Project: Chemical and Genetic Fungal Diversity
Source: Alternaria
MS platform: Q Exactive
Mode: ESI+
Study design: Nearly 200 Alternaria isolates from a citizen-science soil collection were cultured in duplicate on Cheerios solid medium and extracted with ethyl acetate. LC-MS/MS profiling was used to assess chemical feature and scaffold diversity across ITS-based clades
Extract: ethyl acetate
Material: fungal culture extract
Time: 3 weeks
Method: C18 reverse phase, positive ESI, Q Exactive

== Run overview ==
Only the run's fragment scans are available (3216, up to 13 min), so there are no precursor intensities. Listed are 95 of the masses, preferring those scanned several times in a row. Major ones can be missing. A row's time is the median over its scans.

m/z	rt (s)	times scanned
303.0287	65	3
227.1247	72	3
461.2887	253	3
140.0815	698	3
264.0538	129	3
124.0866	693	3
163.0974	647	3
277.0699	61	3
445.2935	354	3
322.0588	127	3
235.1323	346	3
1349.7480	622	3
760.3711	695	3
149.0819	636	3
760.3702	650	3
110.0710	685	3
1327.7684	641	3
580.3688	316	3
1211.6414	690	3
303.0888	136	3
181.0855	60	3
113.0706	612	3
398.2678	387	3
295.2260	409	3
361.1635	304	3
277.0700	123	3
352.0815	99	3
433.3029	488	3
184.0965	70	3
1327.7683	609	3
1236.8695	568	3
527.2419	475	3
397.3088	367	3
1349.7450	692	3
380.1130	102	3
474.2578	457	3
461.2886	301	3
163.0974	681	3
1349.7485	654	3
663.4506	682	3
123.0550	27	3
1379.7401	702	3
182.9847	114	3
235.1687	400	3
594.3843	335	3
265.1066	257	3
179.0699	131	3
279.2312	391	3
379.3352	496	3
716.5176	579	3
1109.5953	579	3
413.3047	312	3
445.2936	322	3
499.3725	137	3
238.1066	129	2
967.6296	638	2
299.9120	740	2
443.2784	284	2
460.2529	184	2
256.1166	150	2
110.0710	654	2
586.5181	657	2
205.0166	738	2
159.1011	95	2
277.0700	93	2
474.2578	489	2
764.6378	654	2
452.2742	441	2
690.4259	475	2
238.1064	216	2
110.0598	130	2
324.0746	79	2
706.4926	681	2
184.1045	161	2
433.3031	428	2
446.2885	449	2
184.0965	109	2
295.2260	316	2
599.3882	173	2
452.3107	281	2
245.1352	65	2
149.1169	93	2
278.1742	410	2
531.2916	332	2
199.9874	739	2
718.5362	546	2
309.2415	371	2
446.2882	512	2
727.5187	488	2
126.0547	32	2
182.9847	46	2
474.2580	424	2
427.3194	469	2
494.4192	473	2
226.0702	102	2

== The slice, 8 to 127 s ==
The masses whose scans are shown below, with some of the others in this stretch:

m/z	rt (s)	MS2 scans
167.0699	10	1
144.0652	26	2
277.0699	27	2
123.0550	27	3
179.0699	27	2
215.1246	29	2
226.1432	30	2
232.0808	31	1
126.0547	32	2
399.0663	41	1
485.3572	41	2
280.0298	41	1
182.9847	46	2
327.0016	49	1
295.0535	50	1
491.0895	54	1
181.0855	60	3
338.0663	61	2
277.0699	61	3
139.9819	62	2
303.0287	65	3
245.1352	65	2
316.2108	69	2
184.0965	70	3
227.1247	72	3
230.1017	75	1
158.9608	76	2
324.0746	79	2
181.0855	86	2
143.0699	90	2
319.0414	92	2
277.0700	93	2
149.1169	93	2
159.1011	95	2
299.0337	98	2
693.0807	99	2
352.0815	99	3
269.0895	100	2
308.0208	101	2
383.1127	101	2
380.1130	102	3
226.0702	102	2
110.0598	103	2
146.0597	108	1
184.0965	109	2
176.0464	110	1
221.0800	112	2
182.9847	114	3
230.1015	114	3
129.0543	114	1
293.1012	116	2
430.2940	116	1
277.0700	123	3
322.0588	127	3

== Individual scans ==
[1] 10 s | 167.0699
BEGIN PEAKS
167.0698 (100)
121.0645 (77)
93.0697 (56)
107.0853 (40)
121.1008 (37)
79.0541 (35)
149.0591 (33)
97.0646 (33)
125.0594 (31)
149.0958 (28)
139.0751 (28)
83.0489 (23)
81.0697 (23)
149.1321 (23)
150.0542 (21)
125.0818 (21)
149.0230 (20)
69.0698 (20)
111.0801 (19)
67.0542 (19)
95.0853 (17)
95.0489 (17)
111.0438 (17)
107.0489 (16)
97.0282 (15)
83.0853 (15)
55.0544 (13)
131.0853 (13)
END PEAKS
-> Level 3: related to the [M+H]+ ion of 2-(hydroxymethyl)benzoic acid, O=C(O)c1ccccc1CO, with +CH2 (+14.0157 Da). That gives C9H10O3 ([M+H]+). The scaffold is a hypothesis.
Peak assignments: 167.0698: C9H11O3+ precursor; 149.0591: C9H9O2+ (loss of H2O); 139.0751: C8H11O2+ (loss of CO); 125.0594: C7H9O2+ (loss of C2H2O); 121.0645: C8H9O+ (loss of CH2O2); 111.0801: C7H11O+ (loss of C2O2); 111.0438: C6H7O2+ (loss of C3H4O); 107.0489: C7H7O+ (loss of C2H4O2); 97.0646: C6H9O+ (loss of C3H2O2); 97.0282: C5H5O2+ (loss of C4H6O); 95.0853: C7H11+ (loss of C2O3); 95.0489: C6H7O+ (loss of C3H4O2); 93.0697: C7H9+ (loss of C2H2O3); 83.0853: C6H11+ (loss of C3O3); 83.0489: C5H7O+ (loss of C4H4O2); 81.0697: C6H9+ (loss of C3H2O3); 79.0541: C6H7+ (loss of C3H4O3); 69.0698: C5H9+ (loss of C4H2O3); 67.0542: C5H7+; 55.0544: C4H7+

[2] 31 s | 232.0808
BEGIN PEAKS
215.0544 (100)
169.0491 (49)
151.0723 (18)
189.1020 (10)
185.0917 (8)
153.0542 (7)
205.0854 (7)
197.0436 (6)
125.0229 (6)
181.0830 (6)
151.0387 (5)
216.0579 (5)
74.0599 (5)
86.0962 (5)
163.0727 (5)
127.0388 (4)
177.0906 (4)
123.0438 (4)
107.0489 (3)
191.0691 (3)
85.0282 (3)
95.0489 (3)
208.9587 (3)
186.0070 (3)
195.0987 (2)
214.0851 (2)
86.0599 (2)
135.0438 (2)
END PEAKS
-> Likely formula C9H10O6 ([M+NH4]+, ion C9H14NO6+). (p = 0.99).
Peak assignments: 215.0544: C9H11O6+ (loss of NH3); 197.0436: C9H9O5+ (loss of H2O + NH3); 169.0491: C8H9O4+ (loss of CH5NO2); 153.0542: C8H9O3+ (loss of CH5NO3); 151.0387: C8H7O3+; 127.0388: C6H7O3+; 125.0229: C6H5O3+

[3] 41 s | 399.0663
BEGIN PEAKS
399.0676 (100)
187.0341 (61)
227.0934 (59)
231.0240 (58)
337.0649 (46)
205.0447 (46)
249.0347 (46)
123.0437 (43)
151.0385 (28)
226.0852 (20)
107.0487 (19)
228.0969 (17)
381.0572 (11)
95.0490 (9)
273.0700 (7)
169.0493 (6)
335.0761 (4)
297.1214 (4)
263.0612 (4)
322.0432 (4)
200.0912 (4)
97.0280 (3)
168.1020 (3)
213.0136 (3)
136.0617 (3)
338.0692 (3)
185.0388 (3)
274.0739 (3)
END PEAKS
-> Candidate ion formulas, none certain: C15H15N2O11+ 0.71. Top candidate: [M+H]+ of C15H14N2O11. If C15H15N2O11+: assigned product ions: 337.0649 C14H13N2O8+, 249.0347 C7H9N2O8+, 231.0240 C7H7N2O7+, 213.0136 C7H5N2O6+, 205.0447 C6H9N2O6+, 187.0341 C6H7N2O5+, 169.0493 C8H9O4+, 151.0385 C8H7O3+, 123.0437 C7H7O2+, 107.0487 C7H7O+, 97.0280 C5H5O2+, 95.0490 C6H7O+.

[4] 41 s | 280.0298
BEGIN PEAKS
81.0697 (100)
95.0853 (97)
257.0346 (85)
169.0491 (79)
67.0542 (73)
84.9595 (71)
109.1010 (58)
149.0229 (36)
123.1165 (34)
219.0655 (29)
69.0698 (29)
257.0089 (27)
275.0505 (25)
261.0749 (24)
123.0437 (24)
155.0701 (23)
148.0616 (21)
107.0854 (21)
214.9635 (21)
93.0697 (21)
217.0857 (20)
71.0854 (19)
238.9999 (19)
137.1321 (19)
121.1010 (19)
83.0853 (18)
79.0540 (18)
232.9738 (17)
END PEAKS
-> By mass alone: 79.0540 C6H7+, 71.0854 C5H11+, 69.0698 C5H9+, 67.0542 C5H7+.

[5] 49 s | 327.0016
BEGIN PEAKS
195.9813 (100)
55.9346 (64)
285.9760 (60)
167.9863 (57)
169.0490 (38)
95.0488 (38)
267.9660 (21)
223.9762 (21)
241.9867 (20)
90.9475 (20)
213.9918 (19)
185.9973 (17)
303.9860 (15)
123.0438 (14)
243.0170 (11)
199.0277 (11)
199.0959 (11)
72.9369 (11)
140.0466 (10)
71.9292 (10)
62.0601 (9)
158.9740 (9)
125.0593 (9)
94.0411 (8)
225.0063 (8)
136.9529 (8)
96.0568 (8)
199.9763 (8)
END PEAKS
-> Reads as inorganic or metal-containing ion. (p = 0.80)

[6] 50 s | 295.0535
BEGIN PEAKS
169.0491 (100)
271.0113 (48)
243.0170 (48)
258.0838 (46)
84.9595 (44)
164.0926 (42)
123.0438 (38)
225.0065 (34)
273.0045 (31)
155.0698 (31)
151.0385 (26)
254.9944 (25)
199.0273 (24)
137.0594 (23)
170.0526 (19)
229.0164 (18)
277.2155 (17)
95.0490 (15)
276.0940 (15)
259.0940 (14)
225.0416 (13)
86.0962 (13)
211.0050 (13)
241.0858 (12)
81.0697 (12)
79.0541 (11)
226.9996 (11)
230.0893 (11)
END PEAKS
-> By mass alone: 169.0491 C8H9O4+, 95.0490 C6H7O+, 86.0962 C5H12N+, 81.0697 C6H9+, 79.0541 C6H7+.

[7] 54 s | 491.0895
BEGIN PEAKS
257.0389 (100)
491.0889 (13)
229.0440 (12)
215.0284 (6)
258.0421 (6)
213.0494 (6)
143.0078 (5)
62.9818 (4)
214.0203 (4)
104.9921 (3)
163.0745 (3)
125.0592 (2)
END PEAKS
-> Unassigned.

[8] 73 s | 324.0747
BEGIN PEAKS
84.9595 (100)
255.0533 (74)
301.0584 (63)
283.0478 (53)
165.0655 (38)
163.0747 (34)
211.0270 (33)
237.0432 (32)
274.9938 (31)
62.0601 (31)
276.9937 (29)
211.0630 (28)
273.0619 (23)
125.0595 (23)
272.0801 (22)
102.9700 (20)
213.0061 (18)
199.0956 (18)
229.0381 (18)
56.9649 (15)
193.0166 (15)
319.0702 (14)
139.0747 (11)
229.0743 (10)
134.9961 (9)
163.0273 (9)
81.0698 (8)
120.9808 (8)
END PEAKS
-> Likely calcium adduct ion: CaC13H18NO6+. (p = 0.64)

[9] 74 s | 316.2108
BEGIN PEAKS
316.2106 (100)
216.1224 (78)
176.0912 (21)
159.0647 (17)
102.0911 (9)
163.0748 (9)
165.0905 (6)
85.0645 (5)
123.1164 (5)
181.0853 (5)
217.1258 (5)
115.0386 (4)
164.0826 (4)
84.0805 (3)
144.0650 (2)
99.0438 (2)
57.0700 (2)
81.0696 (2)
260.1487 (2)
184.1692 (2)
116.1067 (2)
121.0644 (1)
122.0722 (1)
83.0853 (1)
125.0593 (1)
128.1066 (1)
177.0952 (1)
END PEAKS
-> [M+H]+ of C16H29NO5; best candidate, uncertain: COC(=O)CCC(=O)OCCN1C(C)(C)CC(O)CC1(C)C. (p = 0.64).
Peak assignments: 316.2106: C16H30NO5+ precursor; 216.1224: C10H18NO4+; 176.0912: C7H14NO4+; 165.0905: C10H13O2+; 163.0748: C10H11O2+; 159.0647: C7H11O4+; 123.1164: C9H15+; 115.0386: C5H7O3+; 102.0911: C5H12NO+; 85.0645: C5H9O+; 84.0805: C5H10N+
Possible structures for C16H29NO5 [M+H]+ (probability): COC(=O)CCC(=O)OCCN1C(C)(C)CC(O)CC1(C)C, p=64%; C=C(CC(=O)OC)OOCCN1C(C)(C)CC(O)CC1(C)C, p=6%; COC(=O)CCC(=O)OCCN1C(C)(C)CCC(O)C1(C)C, p=3%; other, p=27%

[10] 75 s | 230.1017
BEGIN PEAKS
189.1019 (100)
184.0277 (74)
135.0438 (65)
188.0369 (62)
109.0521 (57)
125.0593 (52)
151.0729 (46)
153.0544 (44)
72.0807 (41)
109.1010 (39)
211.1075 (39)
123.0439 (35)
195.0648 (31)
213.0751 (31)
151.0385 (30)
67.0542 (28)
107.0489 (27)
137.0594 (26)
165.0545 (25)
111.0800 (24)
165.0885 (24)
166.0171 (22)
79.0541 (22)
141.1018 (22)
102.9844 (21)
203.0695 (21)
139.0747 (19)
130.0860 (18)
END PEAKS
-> Ion formula C10H16NO5+; adduct and structure open. (p = 0.99).
Peak assignments: 213.0751: C10H13O5+ (loss of NH3); 195.0648: C10H11O4+ (loss of H2O + NH3); 165.0545: C9H9O3+; 153.0544: C8H9O3+ (loss of C2H7NO2); 151.0385: C8H7O3+; 139.0747: C8H11O2+ (loss of C2H5NO3); 137.0594: C8H9O2+ (loss of C2H7NO3); 135.0438: C8H7O2+; 125.0593: C7H9O2+; 123.0439: C7H7O2+; 111.0800: C7H11O+; 109.1010: C8H13+; 107.0489: C7H7O+; 79.0541: C6H7+; 67.0542: C5H7+

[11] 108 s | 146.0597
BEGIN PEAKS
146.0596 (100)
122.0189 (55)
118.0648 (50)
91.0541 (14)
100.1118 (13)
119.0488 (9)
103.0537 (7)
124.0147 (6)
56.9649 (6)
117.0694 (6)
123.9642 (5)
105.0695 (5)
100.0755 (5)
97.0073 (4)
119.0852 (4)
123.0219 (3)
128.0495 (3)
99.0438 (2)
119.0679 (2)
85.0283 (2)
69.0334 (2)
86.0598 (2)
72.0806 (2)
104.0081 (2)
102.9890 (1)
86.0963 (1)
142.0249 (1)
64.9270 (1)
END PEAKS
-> Best ion formula, uncertain: C9H8NO+.

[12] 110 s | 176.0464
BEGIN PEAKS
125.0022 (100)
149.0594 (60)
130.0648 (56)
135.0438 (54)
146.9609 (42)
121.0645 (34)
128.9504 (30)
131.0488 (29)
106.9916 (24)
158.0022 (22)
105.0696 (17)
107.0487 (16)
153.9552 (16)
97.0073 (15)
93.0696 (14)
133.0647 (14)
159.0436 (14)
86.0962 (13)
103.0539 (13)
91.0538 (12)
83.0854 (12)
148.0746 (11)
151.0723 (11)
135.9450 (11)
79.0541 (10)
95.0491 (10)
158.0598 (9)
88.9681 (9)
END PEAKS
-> By mass alone: 107.0487 C7H7O+, 103.0539 C8H7+, 95.0491 C6H7O+, 93.0696 C7H9+, 83.0854 C6H11+, 79.0541 C6H7+.

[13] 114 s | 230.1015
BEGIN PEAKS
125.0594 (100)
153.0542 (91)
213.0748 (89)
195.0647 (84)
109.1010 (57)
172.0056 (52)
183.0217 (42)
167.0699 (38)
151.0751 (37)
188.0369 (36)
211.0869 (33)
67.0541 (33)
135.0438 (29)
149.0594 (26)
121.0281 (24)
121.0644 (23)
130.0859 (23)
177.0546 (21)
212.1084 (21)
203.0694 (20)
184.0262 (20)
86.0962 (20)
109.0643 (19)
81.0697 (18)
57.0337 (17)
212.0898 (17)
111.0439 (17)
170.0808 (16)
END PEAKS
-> Ion formula C10H16NO5+; adduct and structure open. (p = 1.00).
Peak assignments: 213.0748: C10H13O5+ (loss of NH3); 195.0647: C10H11O4+ (loss of H2O + NH3); 177.0546: C10H9O3+ (loss of 2 H2O + NH3); 170.0808: C8H12NO3+ (loss of C2H4O2); 167.0699: C9H11O3+ (loss of CH5NO2); 153.0542: C8H9O3+ (loss of C2H7NO2); 151.0751: C9H11O2+ (loss of CH5NO3); 149.0594: C9H9O2+; 135.0438: C8H7O2+; 125.0594: C7H9O2+; 121.0644: C8H9O+; 121.0281: C7H5O2+; 111.0439: C6H7O2+; 109.1010: C8H13+; 109.0643: C7H9O+; 81.0697: C6H9+; 67.0541: C5H7+; 57.0337: C3H5O+

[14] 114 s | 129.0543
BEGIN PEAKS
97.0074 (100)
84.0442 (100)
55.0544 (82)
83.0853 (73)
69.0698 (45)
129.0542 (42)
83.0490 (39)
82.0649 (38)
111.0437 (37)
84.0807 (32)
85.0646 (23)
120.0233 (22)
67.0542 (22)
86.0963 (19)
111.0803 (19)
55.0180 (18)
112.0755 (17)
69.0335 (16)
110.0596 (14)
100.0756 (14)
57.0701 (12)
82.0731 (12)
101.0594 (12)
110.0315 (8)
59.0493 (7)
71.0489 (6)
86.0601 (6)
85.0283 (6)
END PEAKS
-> Neutral losses: H2O to 111.0437, CO2 to 85.0646, CH2O2 to 83.0490, C2H2O3 to 55.0544. By mass alone: 111.0437 C6H7O2+, 101.0594 C5H9O2+, 85.0646 C5H9O+, 85.0283 C4H5O2+, 84.0442 C4H6NO+, 83.0490 C5H7O+, 71.0489 C4H7O+, 69.0698 C5H9+, 69.0335 C4H5O+, 67.0542 C5H7+, 59.0493 C3H7O+, 57.0701 C4H9+, 55.0544 C4H7+, 55.0180 C3H3O+. Commonly read as 84.0442 (glutamate or glutamine fragment), though other structures fit.

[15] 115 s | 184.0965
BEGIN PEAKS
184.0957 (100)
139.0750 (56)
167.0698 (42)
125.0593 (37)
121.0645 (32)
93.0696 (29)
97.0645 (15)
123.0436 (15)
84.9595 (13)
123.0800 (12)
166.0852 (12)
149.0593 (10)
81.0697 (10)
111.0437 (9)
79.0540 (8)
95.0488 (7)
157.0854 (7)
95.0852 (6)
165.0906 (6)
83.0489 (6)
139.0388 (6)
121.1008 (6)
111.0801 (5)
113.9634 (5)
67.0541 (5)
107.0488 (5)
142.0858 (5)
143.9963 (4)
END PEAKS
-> Likely formula C9H13NO3 ([M+H]+, ion C9H14NO3+). (p = 0.91).
Peak assignments: 184.0957: C9H14NO3+ precursor; 167.0698: C9H11O3+ (loss of NH3); 166.0852: C9H12NO2+ (loss of H2O); 157.0854: C8H13O3+ (loss of HCN); 149.0593: C9H9O2+ (loss of H2O + NH3); 142.0858: C7H12NO2+ (loss of C2H2O); 139.0750: C8H11O2+ (loss of CH3NO); 139.0388: C7H7O3+ (loss of C2H7N); 125.0593: C7H9O2+ (loss of C2H5NO); 123.0800: C8H11O+ (loss of CH3NO2); 123.0436: C7H7O2+ (loss of C2H7NO); 121.0645: C8H9O+ (loss of CH5NO2); 111.0801: C7H11O+ (loss of C2H3NO2); 111.0437: C6H7O2+ (loss of C3H7NO); 107.0488: C7H7O+ (loss of C2H7NO2); 97.0645: C6H9O+ (loss of C3H5NO2); 95.0852: C7H11+ (loss of C2H3NO3); 95.0488: C6H7O+ (loss of C3H7NO2); 93.0696: C7H9+ (loss of C2H5NO3); 83.0489: C5H7O+; 81.0697: C6H9+; 79.0540: C6H7+; 67.0541: C5H7+
Possible structures for C9H13NO3 [M+H]+ (probability): 3-Aipta, CC(=O)C1=C(O)C(C(C)C)NC1=O, p=20%; other, p=80%

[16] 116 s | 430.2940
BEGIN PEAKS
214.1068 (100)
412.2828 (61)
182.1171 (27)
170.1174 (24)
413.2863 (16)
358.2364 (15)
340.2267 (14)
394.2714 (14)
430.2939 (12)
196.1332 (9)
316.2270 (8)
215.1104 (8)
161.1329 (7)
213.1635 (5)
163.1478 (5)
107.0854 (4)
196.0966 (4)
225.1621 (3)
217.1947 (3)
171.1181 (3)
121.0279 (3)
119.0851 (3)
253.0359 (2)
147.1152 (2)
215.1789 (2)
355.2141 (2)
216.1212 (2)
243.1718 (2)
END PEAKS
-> C26H39NO4, [M+H]+: CCC(C)c1c(O)c(C(=O)C2C3C(C)CC(C)CC3C=CC2C2(C)OC2C)c(O)n1C or an isomer (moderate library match).
Peak assignments: 430.2939: C26H40NO4+ precursor; 412.2828: C26H38NO3+ (loss of H2O); 358.2364: C22H32NO3+ (loss of C4H8O); 340.2267: C22H30NO2+ (loss of C4H10O2); 316.2270: C20H30NO2+; 217.1947: C16H25+; 215.1789: C16H23+; 214.1068: C10H16NO4+; 213.1635: C16H21+; 196.1332: C11H18NO2+; 196.0966: C10H14NO3+; 182.1171: C10H16NO2+; 170.1174: C9H16NO2+; 163.1478: C12H19+; 161.1329: C12H17+; 119.0851: C9H11+; 107.0854: C8H11+

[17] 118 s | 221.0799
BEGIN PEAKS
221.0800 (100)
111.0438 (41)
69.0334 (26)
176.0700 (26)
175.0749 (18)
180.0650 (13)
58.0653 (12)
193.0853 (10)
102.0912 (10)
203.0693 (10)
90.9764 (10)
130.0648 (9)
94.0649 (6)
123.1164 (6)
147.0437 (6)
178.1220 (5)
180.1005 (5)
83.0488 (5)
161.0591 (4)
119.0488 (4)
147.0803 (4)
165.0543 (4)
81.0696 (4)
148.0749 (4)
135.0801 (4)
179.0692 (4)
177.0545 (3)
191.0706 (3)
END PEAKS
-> Ion formula C12H13O4+; adduct and structure open. (p = 0.99).
Peak assignments: 221.0800: C12H13O4+ precursor; 203.0693: C12H11O3+ (loss of H2O); 193.0853: C11H13O3+ (loss of CO); 191.0706: C11H11O3+ (loss of CH2O); 179.0692: C10H11O3+ (loss of C2H2O); 177.0545: C10H9O3+ (loss of C2H4O); 175.0749: C11H11O2+ (loss of CH2O2); 165.0543: C9H9O3+ (loss of C3H4O); 161.0591: C10H9O2+ (loss of C2H4O2); 147.0803: C10H11O+ (loss of C2H2O3); 147.0437: C9H7O2+ (loss of C3H6O2); 135.0801: C9H11O+ (loss of C3H2O3); 119.0488: C8H7O+; 111.0438: C6H7O2+; 83.0488: C5H7O+; 81.0696: C6H9+; 69.0334: C4H5O+

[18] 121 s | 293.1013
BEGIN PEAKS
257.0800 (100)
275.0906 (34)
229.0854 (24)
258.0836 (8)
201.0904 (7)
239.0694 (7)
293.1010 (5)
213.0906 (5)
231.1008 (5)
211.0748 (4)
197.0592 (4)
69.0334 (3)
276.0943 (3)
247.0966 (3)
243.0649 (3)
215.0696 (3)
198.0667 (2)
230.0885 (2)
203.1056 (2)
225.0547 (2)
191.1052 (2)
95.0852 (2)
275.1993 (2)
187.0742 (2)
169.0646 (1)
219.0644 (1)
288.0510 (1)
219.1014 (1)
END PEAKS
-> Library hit: Altenuene; C15H16O6; [M+H]+; COc1cc(O)c2c(c1)C1=CC(O)C(O)CC1(C)OC2=O.
Peak assignments: 293.1010: C15H17O6+ precursor; 275.0906: C15H15O5+ (loss of H2O); 257.0800: C15H13O4+ (loss of 2 H2O); 239.0694: C15H11O3+ (loss of 3 H2O); 231.1008: C14H15O3+ (loss of CH2O3); 229.0854: C14H13O3+ (loss of CH2O2 + H2O); 225.0547: C14H9O3+; 215.0696: C13H11O3+ (loss of C2H6O3); 213.0906: C14H13O2+ (loss of CH4O4); 211.0748: C14H11O2+; 203.1056: C13H15O2+ (loss of C2H2O4); 201.0904: C13H13O2+ (loss of C2H4O4); 197.0592: C13H9O2+; 191.1052: C12H15O2+; 169.0646: C12H9O+; 69.0334: C4H5O+

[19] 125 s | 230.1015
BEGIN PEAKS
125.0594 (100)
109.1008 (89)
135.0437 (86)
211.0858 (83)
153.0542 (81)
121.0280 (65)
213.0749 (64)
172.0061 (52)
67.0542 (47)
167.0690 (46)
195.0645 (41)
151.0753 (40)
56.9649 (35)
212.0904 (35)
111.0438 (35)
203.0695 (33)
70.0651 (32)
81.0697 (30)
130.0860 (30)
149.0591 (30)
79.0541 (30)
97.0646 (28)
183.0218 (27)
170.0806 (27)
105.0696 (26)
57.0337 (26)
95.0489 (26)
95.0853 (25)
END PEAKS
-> Ion formula C10H16NO5+; adduct and structure open. (p = 1.00).
Peak assignments: 213.0749: C10H13O5+ (loss of NH3); 195.0645: C10H11O4+ (loss of H2O + NH3); 170.0806: C8H12NO3+ (loss of C2H4O2); 167.0690: C9H11O3+ (loss of CH5NO2); 153.0542: C8H9O3+ (loss of C2H7NO2); 151.0753: C9H11O2+ (loss of CH5NO3); 149.0591: C9H9O2+; 135.0437: C8H7O2+; 125.0594: C7H9O2+; 121.0280: C7H5O2+; 111.0438: C6H7O2+; 109.1008: C8H13+; 105.0696: C8H9+; 97.0646: C6H9O+; 95.0853: C7H11+; 95.0489: C6H7O+; 81.0697: C6H9+; 79.0541: C6H7+; 67.0542: C5H7+; 57.0337: C3H5O+

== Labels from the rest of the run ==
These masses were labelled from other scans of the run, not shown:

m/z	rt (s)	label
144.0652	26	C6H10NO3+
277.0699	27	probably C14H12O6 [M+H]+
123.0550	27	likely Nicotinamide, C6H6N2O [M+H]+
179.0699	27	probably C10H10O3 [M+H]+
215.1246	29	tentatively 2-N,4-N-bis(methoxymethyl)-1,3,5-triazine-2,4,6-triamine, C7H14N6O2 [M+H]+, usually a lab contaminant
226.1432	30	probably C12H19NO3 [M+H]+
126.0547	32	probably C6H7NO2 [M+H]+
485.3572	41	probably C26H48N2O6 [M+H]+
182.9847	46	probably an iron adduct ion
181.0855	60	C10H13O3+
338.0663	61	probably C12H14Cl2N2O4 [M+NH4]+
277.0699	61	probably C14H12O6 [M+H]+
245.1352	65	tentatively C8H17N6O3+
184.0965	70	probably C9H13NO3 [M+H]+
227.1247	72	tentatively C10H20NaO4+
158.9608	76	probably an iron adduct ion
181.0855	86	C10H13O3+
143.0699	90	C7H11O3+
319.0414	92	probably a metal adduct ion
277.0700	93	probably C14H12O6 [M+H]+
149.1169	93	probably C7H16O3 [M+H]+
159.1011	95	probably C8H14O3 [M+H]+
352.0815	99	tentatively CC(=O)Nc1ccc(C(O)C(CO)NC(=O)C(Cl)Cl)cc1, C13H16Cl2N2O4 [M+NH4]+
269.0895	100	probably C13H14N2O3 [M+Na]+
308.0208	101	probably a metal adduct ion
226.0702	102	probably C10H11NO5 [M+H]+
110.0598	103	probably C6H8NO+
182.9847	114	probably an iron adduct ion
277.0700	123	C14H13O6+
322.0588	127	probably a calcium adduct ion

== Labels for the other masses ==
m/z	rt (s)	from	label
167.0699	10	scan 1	probably C9H10O3 [M+H]+
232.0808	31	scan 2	probably C9H10O6 [M+NH4]+
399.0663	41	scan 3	unlabelled
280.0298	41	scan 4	unlabelled
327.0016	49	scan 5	probably an inorganic or metal-containing ion
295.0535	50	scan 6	unlabelled
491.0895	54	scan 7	unlabelled
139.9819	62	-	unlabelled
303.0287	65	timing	probably [M+H-H2O]+ of the molecule that gives 338.0663 (C12H14Cl2N2O4)
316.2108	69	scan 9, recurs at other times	tentatively COC(=O)CCC(=O)OCCN1C(C)(C)CC(O)CC1(C)C, C16H29NO5 [M+H]+, usually a lab contaminant (perhaps background, or a peak's tail)
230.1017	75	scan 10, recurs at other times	C10H16NO5+ (perhaps background, or a peak's tail)
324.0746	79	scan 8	probably a calcium adduct ion
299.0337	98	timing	probably [M+H-2H2O]+ of the molecule that gives 352.0815 (tentatively CC(=O)Nc1ccc(C(O)C(CO)NC(=O)C(Cl)Cl)cc1)
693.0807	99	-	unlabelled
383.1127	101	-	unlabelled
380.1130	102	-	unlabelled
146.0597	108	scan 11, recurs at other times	tentatively C9H8NO+ (perhaps background, or a peak's tail)
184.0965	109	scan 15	probably C9H13NO3 [M+H]+
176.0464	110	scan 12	unlabelled
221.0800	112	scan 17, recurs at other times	C12H13O4+ (perhaps background, or a peak's tail)
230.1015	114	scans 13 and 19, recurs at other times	C10H16NO5+ (perhaps background, or a peak's tail)
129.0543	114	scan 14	unlabelled
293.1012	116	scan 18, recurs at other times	putatively Altenuene, C15H16O6 [M+H]+ (perhaps background, or a peak's tail)
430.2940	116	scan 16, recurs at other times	tentatively CCC(C)c1c(O)c(C(=O)C2C3C(C)CC(C)CC3C=CC2C2(C)OC2C)c(O)n1C or an isomer, C26H39NO4 [M+H]+ (perhaps background, or a peak's tail)

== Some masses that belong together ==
- At 61 s, 2 masses probably come from one molecule, C12H14Cl2N2O4: 338.0663 [M+NH4]+ and 303.0287 [M+H-H2O]+.
- At 99 s, 2 masses probably come from one molecule, tentatively CC(=O)Nc1ccc(C(O)C(CO)NC(=O)C(Cl)Cl)cc1 (C13H16Cl2N2O4): 352.0815 [M+NH4]+ and 299.0337 [M+H-2H2O]+.